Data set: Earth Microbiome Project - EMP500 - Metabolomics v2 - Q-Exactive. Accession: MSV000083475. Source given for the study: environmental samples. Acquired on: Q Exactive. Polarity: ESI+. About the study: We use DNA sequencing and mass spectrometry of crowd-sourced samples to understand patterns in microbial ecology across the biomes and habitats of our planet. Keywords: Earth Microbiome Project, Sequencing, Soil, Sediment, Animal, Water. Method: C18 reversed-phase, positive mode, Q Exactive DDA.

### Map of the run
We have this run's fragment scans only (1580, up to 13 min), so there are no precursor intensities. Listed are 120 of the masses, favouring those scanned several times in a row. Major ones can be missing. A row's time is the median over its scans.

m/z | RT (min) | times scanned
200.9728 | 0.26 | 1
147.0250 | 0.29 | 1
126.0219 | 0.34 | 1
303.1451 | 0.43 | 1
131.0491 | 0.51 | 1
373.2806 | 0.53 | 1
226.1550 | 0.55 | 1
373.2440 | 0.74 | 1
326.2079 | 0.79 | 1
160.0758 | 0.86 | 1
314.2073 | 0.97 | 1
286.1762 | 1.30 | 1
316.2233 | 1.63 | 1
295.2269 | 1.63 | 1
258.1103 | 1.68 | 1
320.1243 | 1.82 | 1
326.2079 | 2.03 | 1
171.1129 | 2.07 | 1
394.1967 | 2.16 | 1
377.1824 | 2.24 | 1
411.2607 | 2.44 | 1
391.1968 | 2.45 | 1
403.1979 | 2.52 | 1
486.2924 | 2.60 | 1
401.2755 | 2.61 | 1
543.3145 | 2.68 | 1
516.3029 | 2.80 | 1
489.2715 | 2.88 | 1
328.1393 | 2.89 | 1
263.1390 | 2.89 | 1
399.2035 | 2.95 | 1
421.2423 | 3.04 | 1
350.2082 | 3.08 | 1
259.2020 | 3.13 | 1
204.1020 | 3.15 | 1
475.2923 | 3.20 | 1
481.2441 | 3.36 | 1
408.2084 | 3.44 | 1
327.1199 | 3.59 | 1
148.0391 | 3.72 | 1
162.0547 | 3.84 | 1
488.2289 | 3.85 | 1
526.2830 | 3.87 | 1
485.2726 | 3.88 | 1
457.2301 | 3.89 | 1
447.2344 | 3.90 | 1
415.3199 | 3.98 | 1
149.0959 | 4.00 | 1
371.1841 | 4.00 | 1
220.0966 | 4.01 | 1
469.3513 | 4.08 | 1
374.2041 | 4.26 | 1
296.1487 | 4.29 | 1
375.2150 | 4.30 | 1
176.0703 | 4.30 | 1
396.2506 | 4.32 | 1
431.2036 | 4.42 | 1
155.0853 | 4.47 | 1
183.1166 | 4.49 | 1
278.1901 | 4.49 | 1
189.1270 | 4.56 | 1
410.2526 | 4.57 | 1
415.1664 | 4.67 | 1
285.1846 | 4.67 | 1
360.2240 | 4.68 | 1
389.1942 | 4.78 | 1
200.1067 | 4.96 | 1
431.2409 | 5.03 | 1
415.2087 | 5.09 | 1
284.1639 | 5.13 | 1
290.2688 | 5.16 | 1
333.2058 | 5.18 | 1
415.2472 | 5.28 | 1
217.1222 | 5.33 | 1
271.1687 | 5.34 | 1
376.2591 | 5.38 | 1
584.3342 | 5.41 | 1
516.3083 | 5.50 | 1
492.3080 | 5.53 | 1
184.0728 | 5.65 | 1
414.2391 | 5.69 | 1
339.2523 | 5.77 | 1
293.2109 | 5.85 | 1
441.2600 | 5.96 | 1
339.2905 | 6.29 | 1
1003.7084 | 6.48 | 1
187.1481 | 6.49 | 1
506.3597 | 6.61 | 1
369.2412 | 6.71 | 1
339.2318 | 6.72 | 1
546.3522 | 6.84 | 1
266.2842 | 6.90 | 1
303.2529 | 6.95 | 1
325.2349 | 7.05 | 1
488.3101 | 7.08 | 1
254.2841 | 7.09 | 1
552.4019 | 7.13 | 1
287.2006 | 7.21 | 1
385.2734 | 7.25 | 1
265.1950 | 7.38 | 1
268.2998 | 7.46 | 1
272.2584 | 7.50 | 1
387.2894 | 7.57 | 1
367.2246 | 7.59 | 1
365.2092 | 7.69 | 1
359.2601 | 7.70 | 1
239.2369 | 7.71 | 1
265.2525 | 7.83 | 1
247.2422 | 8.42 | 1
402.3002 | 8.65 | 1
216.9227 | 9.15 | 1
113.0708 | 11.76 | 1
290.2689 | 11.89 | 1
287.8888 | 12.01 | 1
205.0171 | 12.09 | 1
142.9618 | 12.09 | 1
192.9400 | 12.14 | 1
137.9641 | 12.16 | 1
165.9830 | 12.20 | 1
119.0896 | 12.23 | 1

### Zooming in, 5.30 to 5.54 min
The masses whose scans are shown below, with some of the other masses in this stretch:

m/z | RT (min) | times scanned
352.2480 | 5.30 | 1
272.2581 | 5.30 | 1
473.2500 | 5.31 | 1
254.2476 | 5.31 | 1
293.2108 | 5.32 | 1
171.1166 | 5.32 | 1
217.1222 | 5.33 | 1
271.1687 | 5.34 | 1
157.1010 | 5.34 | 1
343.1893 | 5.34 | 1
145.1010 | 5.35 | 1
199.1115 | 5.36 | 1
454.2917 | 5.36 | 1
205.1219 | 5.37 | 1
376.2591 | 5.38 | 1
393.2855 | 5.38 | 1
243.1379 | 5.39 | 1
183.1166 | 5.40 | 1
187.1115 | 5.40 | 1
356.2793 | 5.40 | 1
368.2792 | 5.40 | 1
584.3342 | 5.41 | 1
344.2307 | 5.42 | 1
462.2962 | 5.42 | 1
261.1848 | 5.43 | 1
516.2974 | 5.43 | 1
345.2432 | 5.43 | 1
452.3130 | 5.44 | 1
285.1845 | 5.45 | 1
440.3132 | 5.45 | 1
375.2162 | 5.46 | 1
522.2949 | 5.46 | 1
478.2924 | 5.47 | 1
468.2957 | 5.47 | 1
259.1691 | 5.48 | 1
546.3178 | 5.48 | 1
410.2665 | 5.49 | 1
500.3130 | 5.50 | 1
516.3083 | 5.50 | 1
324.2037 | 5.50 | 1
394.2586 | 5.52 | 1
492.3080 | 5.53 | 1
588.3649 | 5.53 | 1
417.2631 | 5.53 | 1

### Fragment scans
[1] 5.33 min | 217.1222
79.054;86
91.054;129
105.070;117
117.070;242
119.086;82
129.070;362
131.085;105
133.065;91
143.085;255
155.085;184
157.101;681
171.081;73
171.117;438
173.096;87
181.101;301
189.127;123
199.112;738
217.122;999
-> Ion formula C14H17O2+; adduct and structure open. May be an in-source fragment. Estimated probability 1.00.
Annotated peaks: 79.054 = C6H7+; 91.054 = C7H7+; 105.070 = C8H9+; 117.070 = C9H9+; 119.086 = C9H11+; 129.070 = C10H9+; 131.085 = C10H11+; 133.065 = C9H9O+; 143.085 = C11H11+; 155.085 = C12H11+; 157.101 = C12H13+; 171.081 = C12H11O+; 171.117 = C13H15+; 173.096 = C12H13O+; 181.101 = C14H13+; 189.127 = C13H17O+; 199.112 = C14H15O+; 217.122 = C14H17O2+ precursor

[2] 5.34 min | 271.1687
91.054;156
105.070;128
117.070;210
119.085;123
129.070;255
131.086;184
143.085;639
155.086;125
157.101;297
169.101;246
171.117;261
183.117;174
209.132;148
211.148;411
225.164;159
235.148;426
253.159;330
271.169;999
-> Ion formula C18H23O2+; adduct and structure open. Estimated probability 1.00.
Annotated peaks: 91.054 = C7H7+; 105.070 = C8H9+; 117.070 = C9H9+; 119.085 = C9H11+; 129.070 = C10H9+; 131.086 = C10H11+; 143.085 = C11H11+; 155.086 = C12H11+; 157.101 = C12H13+; 169.101 = C13H13+; 171.117 = C13H15+; 183.117 = C14H15+; 209.132 = C16H17+; 211.148 = C16H19+; 225.164 = C17H21+; 235.148 = C18H19+; 253.159 = C18H21O+; 271.169 = C18H23O2+ precursor

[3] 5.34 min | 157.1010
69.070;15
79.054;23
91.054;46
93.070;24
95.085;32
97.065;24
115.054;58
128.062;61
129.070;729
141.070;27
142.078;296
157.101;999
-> Ion formula C12H13+; adduct and structure open. Estimated probability 1.00.
Annotated peaks: 91.054 = C7H7+; 115.054 = C9H7+; 129.070 = C10H9+; 142.078 = C11H10+•; 157.101 = C12H13+ precursor

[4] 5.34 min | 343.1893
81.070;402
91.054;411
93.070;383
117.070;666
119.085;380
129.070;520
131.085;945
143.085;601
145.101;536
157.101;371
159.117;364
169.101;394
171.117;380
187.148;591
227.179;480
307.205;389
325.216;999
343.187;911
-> Small ions: 171.117 C13H15+, 169.101 C13H13+, 159.117 C12H15+, 157.101 C12H13+, 145.101 C11H13+, 143.085 C11H11+, 131.085 C10H11+, 129.070 C10H9+, 119.085 C9H11+, 117.070 C9H9+, 93.070 C7H9+, 91.054 C7H7+, 81.070 C6H9+.

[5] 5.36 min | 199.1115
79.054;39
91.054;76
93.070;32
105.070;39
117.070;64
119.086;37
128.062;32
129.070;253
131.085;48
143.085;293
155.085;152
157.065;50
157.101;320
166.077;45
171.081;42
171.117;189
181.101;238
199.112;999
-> Ion formula C14H15O+; adduct and structure open. Estimated probability 1.00.
Annotated peaks: 79.054 = C6H7+; 91.054 = C7H7+; 93.070 = C7H9+; 105.070 = C8H9+; 117.070 = C9H9+; 119.086 = C9H11+; 128.062 = C10H8+•; 129.070 = C10H9+; 131.085 = C10H11+; 143.085 = C11H11+; 155.085 = C12H11+; 157.065 = C11H9O+; 157.101 = C12H13+; 166.077 = C13H10+•; 171.081 = C12H11O+; 171.117 = C13H15+; 181.101 = C14H13+; 199.112 = C14H15O+ precursor

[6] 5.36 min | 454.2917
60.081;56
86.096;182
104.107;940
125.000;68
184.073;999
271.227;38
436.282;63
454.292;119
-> [M+H]+ of LPC 13:0, C21H44NO7P (rule-based lipid annotation).
Annotated peaks: 60.081 = C3H10N+; 86.096 = C5H12N+; 104.107 = C5H14NO+; 125.000 = C2H6O4P+; 184.073 = C5H15NO4P+; 436.282 = C21H43NO6P+; 454.292 = C21H45NO7P+ precursor

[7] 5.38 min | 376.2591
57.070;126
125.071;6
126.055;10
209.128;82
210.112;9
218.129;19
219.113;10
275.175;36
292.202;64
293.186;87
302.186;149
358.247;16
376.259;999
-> Ion formula C21H34N3O3+; adduct and structure open. Estimated probability 0.97.
Annotated peaks: 57.070 = C4H9+; 126.055 = C6H8NO2+; 209.128 = C11H17N2O2+; 210.112 = C11H16NO3+; 218.129 = C12H16N3O+; 219.113 = C12H15N2O2+; 275.175 = C16H23N2O2+; 292.202 = C16H26N3O2+; 293.186 = C16H25N2O3+; 302.186 = C17H24N3O2+; 376.259 = C21H34N3O3+ precursor

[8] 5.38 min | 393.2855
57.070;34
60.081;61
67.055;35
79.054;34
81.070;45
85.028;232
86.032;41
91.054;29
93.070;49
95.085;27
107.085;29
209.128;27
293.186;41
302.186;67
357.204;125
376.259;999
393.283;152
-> [M+NH4]+ of C21H33N3O3; best candidate, uncertain: CC(C)(C)C(=O)Nc1cc(NC(=O)C(C)(C)C)cc(NC(=O)C(C)(C)C)c1. Estimated probability 0.52.
Structure candidates for C21H33N3O3 [M+NH4]+, most likely first: CC(C)(C)C(=O)Nc1cc(NC(=O)C(C)(C)C)cc(NC(=O)C(C)(C)C)c1, p=0.52; other, p=0.48
Annotated peaks: 60.081 = C3H10N+; 81.070 = C6H9+; 85.028 = C4H5O2+; 93.070 = C7H9+; 293.186 = C16H25N2O3+; 376.259 = C21H34N3O3+; 393.283 = C21H37N4O3+ precursor

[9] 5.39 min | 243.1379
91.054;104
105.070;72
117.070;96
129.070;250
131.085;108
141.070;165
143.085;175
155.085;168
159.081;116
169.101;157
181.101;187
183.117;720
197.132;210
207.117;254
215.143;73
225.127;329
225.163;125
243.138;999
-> Ion formula C16H19O2+; adduct and structure open. Estimated probability 0.99.
Annotated peaks: 91.054 = C7H7+; 105.070 = C8H9+; 117.070 = C9H9+; 129.070 = C10H9+; 131.085 = C10H11+; 141.070 = C11H9+; 143.085 = C11H11+; 155.085 = C12H11+; 159.081 = C11H11O+; 169.101 = C13H13+; 181.101 = C14H13+; 183.117 = C14H15+; 197.132 = C15H17+; 207.117 = C16H15+; 215.143 = C15H19O+; 225.127 = C16H17O+; 243.138 = C16H19O2+ precursor

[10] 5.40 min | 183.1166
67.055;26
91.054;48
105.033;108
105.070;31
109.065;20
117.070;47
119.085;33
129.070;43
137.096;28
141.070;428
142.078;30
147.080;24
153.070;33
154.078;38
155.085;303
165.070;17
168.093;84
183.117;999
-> Ion formula C14H15+; adduct and structure open. Estimated probability 0.99.
Annotated peaks: 67.055 = C5H7+; 91.054 = C7H7+; 105.070 = C8H9+; 117.070 = C9H9+; 119.085 = C9H11+; 129.070 = C10H9+; 141.070 = C11H9+; 153.070 = C12H9+; 155.085 = C12H11+; 168.093 = C13H12+•; 183.117 = C14H15+ precursor

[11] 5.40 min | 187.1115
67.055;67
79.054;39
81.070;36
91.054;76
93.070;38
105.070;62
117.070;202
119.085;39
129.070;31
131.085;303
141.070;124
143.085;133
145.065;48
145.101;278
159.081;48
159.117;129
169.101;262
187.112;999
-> Ion formula C13H15O+; adduct and structure open. Estimated probability 0.99.
Annotated peaks: 67.055 = C5H7+; 79.054 = C6H7+; 81.070 = C6H9+; 91.054 = C7H7+; 93.070 = C7H9+; 105.070 = C8H9+; 117.070 = C9H9+; 119.085 = C9H11+; 129.070 = C10H9+; 131.085 = C10H11+; 141.070 = C11H9+; 143.085 = C11H11+; 145.065 = C10H9O+; 145.101 = C11H13+; 159.081 = C11H11O+; 159.117 = C12H15+; 169.101 = C13H13+; 187.112 = C13H15O+ precursor

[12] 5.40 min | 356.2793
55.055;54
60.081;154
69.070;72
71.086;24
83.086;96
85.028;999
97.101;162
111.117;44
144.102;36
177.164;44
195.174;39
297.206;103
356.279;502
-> Lipid: CAR 13:1 (C20H37NO4, [M+H]+).
Annotated peaks: 55.055 = C4H7+; 60.081 = C3H10N+; 69.070 = C5H9+; 83.086 = C6H11+; 85.028 = C4H5O2+; 97.101 = C7H13+; 111.117 = C8H15+; 177.164 = C13H21+; 297.206 = C17H29O4+; 356.279 = C20H38NO4+ precursor

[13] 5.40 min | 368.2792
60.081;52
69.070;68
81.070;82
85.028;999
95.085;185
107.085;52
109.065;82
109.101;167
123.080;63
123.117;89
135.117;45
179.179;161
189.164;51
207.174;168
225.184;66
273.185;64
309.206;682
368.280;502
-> Level 3: CAR 14:2 | C21H37NO4 | [M+H]+.
Annotated peaks: 60.081 = C3H10N+; 69.070 = C5H9+; 81.070 = C6H9+; 85.028 = C4H5O2+; 95.085 = C7H11+; 107.085 = C8H11+; 109.065 = C7H9O+; 109.101 = C8H13+; 123.080 = C8H11O+; 123.117 = C9H15+; 135.117 = C10H15+; 179.179 = C13H23+; 189.164 = C14H21+; 207.174 = C14H23O+; 225.184 = C14H25O2+; 273.185 = C18H25O2+; 309.206 = C18H29O4+; 368.280 = C21H38NO4+ precursor

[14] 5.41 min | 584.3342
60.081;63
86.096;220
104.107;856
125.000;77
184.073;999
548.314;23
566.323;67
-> Tentatively the lipid LPC 22:6;O (C30H50NO8P, [M+H]+). Estimated probability 0.59.
Annotated peaks: 60.081 = C3H10N+; 86.096 = C5H12N+; 104.107 = C5H14NO+; 125.000 = C2H6O4P+; 184.073 = C5H15NO4P+; 566.323 = C30H49NO7P+

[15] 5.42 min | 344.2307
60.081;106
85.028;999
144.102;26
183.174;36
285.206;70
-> Small ions: 85.028 C4H5O2+, 60.081 C3H10N+. Ranked ion formulas (unconfirmed): C18H31N3NaO2+ 0.14.

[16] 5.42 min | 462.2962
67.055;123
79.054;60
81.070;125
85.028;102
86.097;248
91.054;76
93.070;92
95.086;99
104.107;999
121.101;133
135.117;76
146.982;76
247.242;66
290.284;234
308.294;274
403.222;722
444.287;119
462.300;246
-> Likely the lipid LPC O-13:0 (C21H46NO6P, [M+Na]+). A better scan would help confirm this. Estimated probability 0.73.
Annotated peaks: 67.055 = C5H7+; 79.054 = C6H7+; 81.070 = C6H9+; 85.028 = C4H5O2+; 86.097 = C5H12N+; 91.054 = C7H7+; 93.070 = C7H9+; 95.086 = C7H11+; 104.107 = C5H14NO+; 121.101 = C9H13+; 135.117 = C10H15+; 146.982 = C2H5NaO4P+; 247.242 = C18H31+; 290.284 = C20H36N+; 308.294 = C20H38NO+; 403.222 = C18H37NaO6P+; 462.300 = C21H46NNaO6P+ precursor

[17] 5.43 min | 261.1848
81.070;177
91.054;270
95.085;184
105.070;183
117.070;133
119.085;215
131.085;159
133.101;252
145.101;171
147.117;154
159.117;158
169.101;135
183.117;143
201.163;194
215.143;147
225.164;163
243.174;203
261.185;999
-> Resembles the [M+H-H2O]+ spectrum of FA 20:4;O (m/z 303.2319); the precursor differs by -C3H6. Ion formula C17H25O2+. The scaffold is a hypothesis.
Annotated peaks: 81.070 = C6H9+; 91.054 = C7H7+; 95.085 = C7H11+; 105.070 = C8H9+; 117.070 = C9H9+; 119.085 = C9H11+; 131.085 = C10H11+; 133.101 = C10H13+; 145.101 = C11H13+; 147.117 = C11H15+; 159.117 = C12H15+; 183.117 = C14H15+; 201.163 = C15H21+; 215.143 = C15H19O+; 225.164 = C17H21+; 243.174 = C17H23O+; 261.185 = C17H25O2+ precursor

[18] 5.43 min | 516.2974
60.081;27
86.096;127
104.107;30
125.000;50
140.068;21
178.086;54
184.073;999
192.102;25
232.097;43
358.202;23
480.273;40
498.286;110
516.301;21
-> Neutral losses: H2O to 498.286. Ranked ion formulas (unconfirmed): C29H42NO7+ 0.66; C24H47NNaO7S+ 0.10. If C29H42NO7+: peaks explained: 498.286 C29H40NO6+, 232.097 C13H14NO3+, 178.086 C10H12NO2+, 86.096 C5H12N+.

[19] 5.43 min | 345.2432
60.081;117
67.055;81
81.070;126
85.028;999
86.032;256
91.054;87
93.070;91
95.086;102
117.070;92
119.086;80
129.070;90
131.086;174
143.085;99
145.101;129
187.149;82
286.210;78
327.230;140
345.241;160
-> Ion formula C22H33O3+; adduct and structure open. Estimated probability 0.98.
Annotated peaks: 67.055 = C5H7+; 81.070 = C6H9+; 85.028 = C4H5O2+; 91.054 = C7H7+; 93.070 = C7H9+; 95.086 = C7H11+; 117.070 = C9H9+; 119.086 = C9H11+; 129.070 = C10H9+; 131.086 = C10H11+; 143.085 = C11H11+; 145.101 = C11H13+; 187.149 = C14H19+; 345.241 = C22H33O3+ precursor

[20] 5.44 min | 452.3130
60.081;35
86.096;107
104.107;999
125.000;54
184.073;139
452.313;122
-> C22H47NO6P+; most likely C22H46NO6P as [M+H]+. No structure assigned. Estimated probability 0.94.
Annotated peaks: 86.096 = C5H12N+; 104.107 = C5H14NO+; 125.000 = C2H6O4P+; 184.073 = C5H15NO4P+; 452.313 = C22H47NO6P+ precursor

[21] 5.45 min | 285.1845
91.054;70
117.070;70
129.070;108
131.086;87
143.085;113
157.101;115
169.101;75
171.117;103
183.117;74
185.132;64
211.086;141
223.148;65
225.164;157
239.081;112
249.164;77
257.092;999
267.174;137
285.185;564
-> Best ion formula, uncertain: C19H25O2+.

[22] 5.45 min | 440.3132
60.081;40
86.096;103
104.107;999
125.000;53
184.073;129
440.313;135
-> Elutes with scan 16, and the two masses fit one molecule, C21H46NO6P, as [M+Na]+ there and [M+H]+ here. So this ion is probably C21H47NO6P+.
Annotated peaks: 86.096 = C5H12N+; 104.107 = C5H14NO+; 125.000 = C2H6O4P+; 184.073 = C5H15NO4P+; 440.313 = C21H47NO6P+ precursor

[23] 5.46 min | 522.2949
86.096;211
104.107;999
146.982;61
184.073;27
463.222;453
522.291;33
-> Tentatively the lipid LPC O-18:5 (C26H46NO6P, [M+Na]+). Another ion of the same compound would help confirm this. Estimated probability 0.65.
Annotated peaks: 86.096 = C5H12N+; 104.107 = C5H14NO+; 146.982 = C2H5NaO4P+; 463.222 = C23H37NaO6P+; 522.291 = C26H46NNaO6P+ precursor

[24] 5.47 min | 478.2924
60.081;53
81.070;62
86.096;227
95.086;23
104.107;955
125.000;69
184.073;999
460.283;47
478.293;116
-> LPC 15:2, C23H44NO7P, [M+H]+; lysophosphatidylcholine by its class-specific fragments.
Annotated peaks: 60.081 = C3H10N+; 81.070 = C6H9+; 86.096 = C5H12N+; 104.107 = C5H14NO+; 125.000 = C2H6O4P+; 184.073 = C5H15NO4P+; 460.283 = C23H43NO6P+; 478.293 = C23H45NO7P+ precursor

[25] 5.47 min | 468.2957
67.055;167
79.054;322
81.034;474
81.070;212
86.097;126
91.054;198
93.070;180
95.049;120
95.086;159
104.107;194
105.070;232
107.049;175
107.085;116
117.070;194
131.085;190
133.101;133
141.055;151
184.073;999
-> Ranked ion formulas (unconfirmed): C25H42NO7+ 0.87. If C25H42NO7+: fragment formulas: 141.055 C7H9O3+, 133.101 C10H13+, 131.085 C10H11+, 117.070 C9H9+, 107.085 C8H11+, 107.049 C7H7O+, 105.070 C8H9+, 95.086 C7H11+, 95.049 C6H7O+, 93.070 C7H9+, 91.054 C7H7+, 81.070 C6H9+, 81.034 C5H5O+, 79.054 C6H7+, 67.055 C5H7+.

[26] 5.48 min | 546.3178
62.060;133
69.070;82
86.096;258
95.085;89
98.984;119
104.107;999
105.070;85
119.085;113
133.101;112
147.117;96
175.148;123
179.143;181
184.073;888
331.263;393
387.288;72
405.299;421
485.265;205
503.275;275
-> Best ion formula, uncertain: C27H49NO8P+. A better scan would help confirm this. Estimated probability 0.59.
Annotated peaks: 62.060 = C2H8NO+; 69.070 = C5H9+; 86.096 = C5H12N+; 95.085 = C7H11+; 98.984 = H4O4P+; 104.107 = C5H14NO+; 105.070 = C8H9+; 119.085 = C9H11+; 133.101 = C10H13+; 147.117 = C11H15+; 175.148 = C13H19+; 179.143 = C12H19O+; 184.073 = C5H15NO4P+; 331.263 = C22H35O2+; 387.288 = C25H39O3+; 405.299 = C25H41O4+; 485.265 = C25H42O7P+; 503.275 = C25H44O8P+

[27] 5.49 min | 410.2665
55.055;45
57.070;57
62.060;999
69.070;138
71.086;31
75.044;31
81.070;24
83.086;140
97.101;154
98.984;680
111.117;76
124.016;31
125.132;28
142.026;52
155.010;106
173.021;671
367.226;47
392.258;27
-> Tentatively the lipid LPE O-14:1 (C19H40NO6P, [M+H]+). Estimated probability 0.60.
Annotated peaks: 55.055 = C4H7+; 57.070 = C4H9+; 62.060 = C2H8NO+; 69.070 = C5H9+; 83.086 = C6H11+; 97.101 = C7H13+; 98.984 = H4O4P+; 111.117 = C8H15+; 142.026 = C2H9NO4P+; 155.010 = C3H8O5P+; 173.021 = C3H10O6P+; 367.226 = C17H36O6P+

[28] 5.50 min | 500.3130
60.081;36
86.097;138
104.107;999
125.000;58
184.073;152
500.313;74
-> Elutes with scan 23, and together they fit one molecule, C26H46NO6P, as [M+Na]+ there and [M+H]+ here. That would make the ion C26H47NO6P+.
Annotated peaks: 86.097 = C5H12N+; 104.107 = C5H14NO+; 125.000 = C2H6O4P+; 184.073 = C5H15NO4P+; 500.313 = C26H47NO6P+ precursor

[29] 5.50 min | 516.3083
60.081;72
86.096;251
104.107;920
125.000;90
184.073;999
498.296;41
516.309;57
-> Level 3: LPC 18:4 | C26H46NO7P | [M+H]+.
Annotated peaks: 60.081 = C3H10N+; 86.096 = C5H12N+; 104.107 = C5H14NO+; 125.000 = C2H6O4P+; 184.073 = C5H15NO4P+; 498.296 = C26H45NO6P+; 516.309 = C26H47NO7P+ precursor

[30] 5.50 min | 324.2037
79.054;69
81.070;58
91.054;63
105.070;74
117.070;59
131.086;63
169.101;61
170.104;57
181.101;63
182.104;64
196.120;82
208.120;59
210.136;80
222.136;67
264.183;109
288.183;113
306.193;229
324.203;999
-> Best ion formula, uncertain: C22H27O2+. What was isolated is the M+1 isotope of that ion. Estimated probability 0.64.

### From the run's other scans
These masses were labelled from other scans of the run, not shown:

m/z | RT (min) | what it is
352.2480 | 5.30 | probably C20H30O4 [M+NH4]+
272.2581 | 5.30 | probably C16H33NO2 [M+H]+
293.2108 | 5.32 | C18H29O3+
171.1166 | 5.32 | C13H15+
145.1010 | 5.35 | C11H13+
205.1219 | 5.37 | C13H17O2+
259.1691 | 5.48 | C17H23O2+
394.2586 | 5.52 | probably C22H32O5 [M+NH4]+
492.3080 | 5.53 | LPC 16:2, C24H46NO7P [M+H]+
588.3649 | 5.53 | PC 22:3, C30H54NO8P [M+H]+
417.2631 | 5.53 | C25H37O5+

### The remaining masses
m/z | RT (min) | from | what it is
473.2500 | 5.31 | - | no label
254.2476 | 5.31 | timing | probably [M+H-H2O]+ of the molecule that gives 272.2581 (C16H33NO2)
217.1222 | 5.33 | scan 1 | C14H17O2+
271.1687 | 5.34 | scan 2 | C18H23O2+
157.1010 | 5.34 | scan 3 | C12H13+
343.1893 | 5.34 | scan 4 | no label
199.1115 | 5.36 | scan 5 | C14H15O+
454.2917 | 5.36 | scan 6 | LPC 13:0, C21H44NO7P [M+H]+
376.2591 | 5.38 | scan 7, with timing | probably [M+H]+ of the molecule that gives 393.2855 (C21H33N3O3), usually a lab contaminant
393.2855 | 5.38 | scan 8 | tentatively CC(C)(C)C(=O)Nc1cc(NC(=O)C(C)(C)C)cc(NC(=O)C(C)(C)C)c1, C21H33N3O3 [M+NH4]+, usually a lab contaminant
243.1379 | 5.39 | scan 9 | C16H19O2+
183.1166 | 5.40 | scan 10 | C14H15+
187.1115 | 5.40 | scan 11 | C13H15O+
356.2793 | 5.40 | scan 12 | CAR 13:1, C20H37NO4 [M+H]+
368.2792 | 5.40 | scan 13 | CAR 14:2, C21H37NO4 [M+H]+
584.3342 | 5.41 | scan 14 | tentatively LPC 22:6;O, C30H50NO8P [M+H]+
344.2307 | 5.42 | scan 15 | no label
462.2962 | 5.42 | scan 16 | likely LPC O-13:0, C21H46NO6P [M+Na]+
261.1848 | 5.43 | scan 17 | C17H25O2+
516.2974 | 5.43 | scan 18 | no label
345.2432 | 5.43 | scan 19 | C22H33O3+
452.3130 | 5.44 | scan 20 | probably C22H46NO6P [M+H]+
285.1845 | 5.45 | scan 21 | tentatively C19H25O2+
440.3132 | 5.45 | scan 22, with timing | probably [M+H]+ of the molecule that gives 462.2962 (likely LPC O-13:0)
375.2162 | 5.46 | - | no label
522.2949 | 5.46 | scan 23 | tentatively LPC O-18:5, C26H46NO6P [M+Na]+
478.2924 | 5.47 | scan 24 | LPC 15:2, C23H44NO7P [M+H]+
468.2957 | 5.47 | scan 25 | no label
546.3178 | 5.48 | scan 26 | tentatively C27H49NO8P+
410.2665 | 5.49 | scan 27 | tentatively LPE O-14:1, C19H40NO6P [M+H]+
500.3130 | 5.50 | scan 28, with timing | probably [M+H]+ of the molecule that gives 522.2949 (tentatively LPC O-18:5)
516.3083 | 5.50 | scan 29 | LPC 18:4, C26H46NO7P [M+H]+
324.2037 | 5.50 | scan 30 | perhaps an isotope peak of C22H27O2+

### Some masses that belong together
- At 5.30 min, 2 masses probably come from one molecule, C16H33NO2: 272.2581 [M+H]+ and 254.2476 [M+H-H2O]+.
- At 5.38 min, 2 masses probably come from one molecule, tentatively CC(C)(C)C(=O)Nc1cc(NC(=O)C(C)(C)C)cc(NC(=O)C(C)(C)C)c1 (C21H33N3O3), usually a lab contaminant: 393.2855 [M+NH4]+ and 376.2591 [M+H]+.
- At 5.42 min, 2 masses probably come from one molecule, likely LPC O-13:0 (C21H46NO6P): 462.2962 [M+Na]+ and 440.3132 [M+H]+.
- At 5.46 min, 2 masses probably come from one molecule, tentatively LPC O-18:5 (C26H46NO6P): 522.2949 [M+Na]+ and 500.3130 [M+H]+.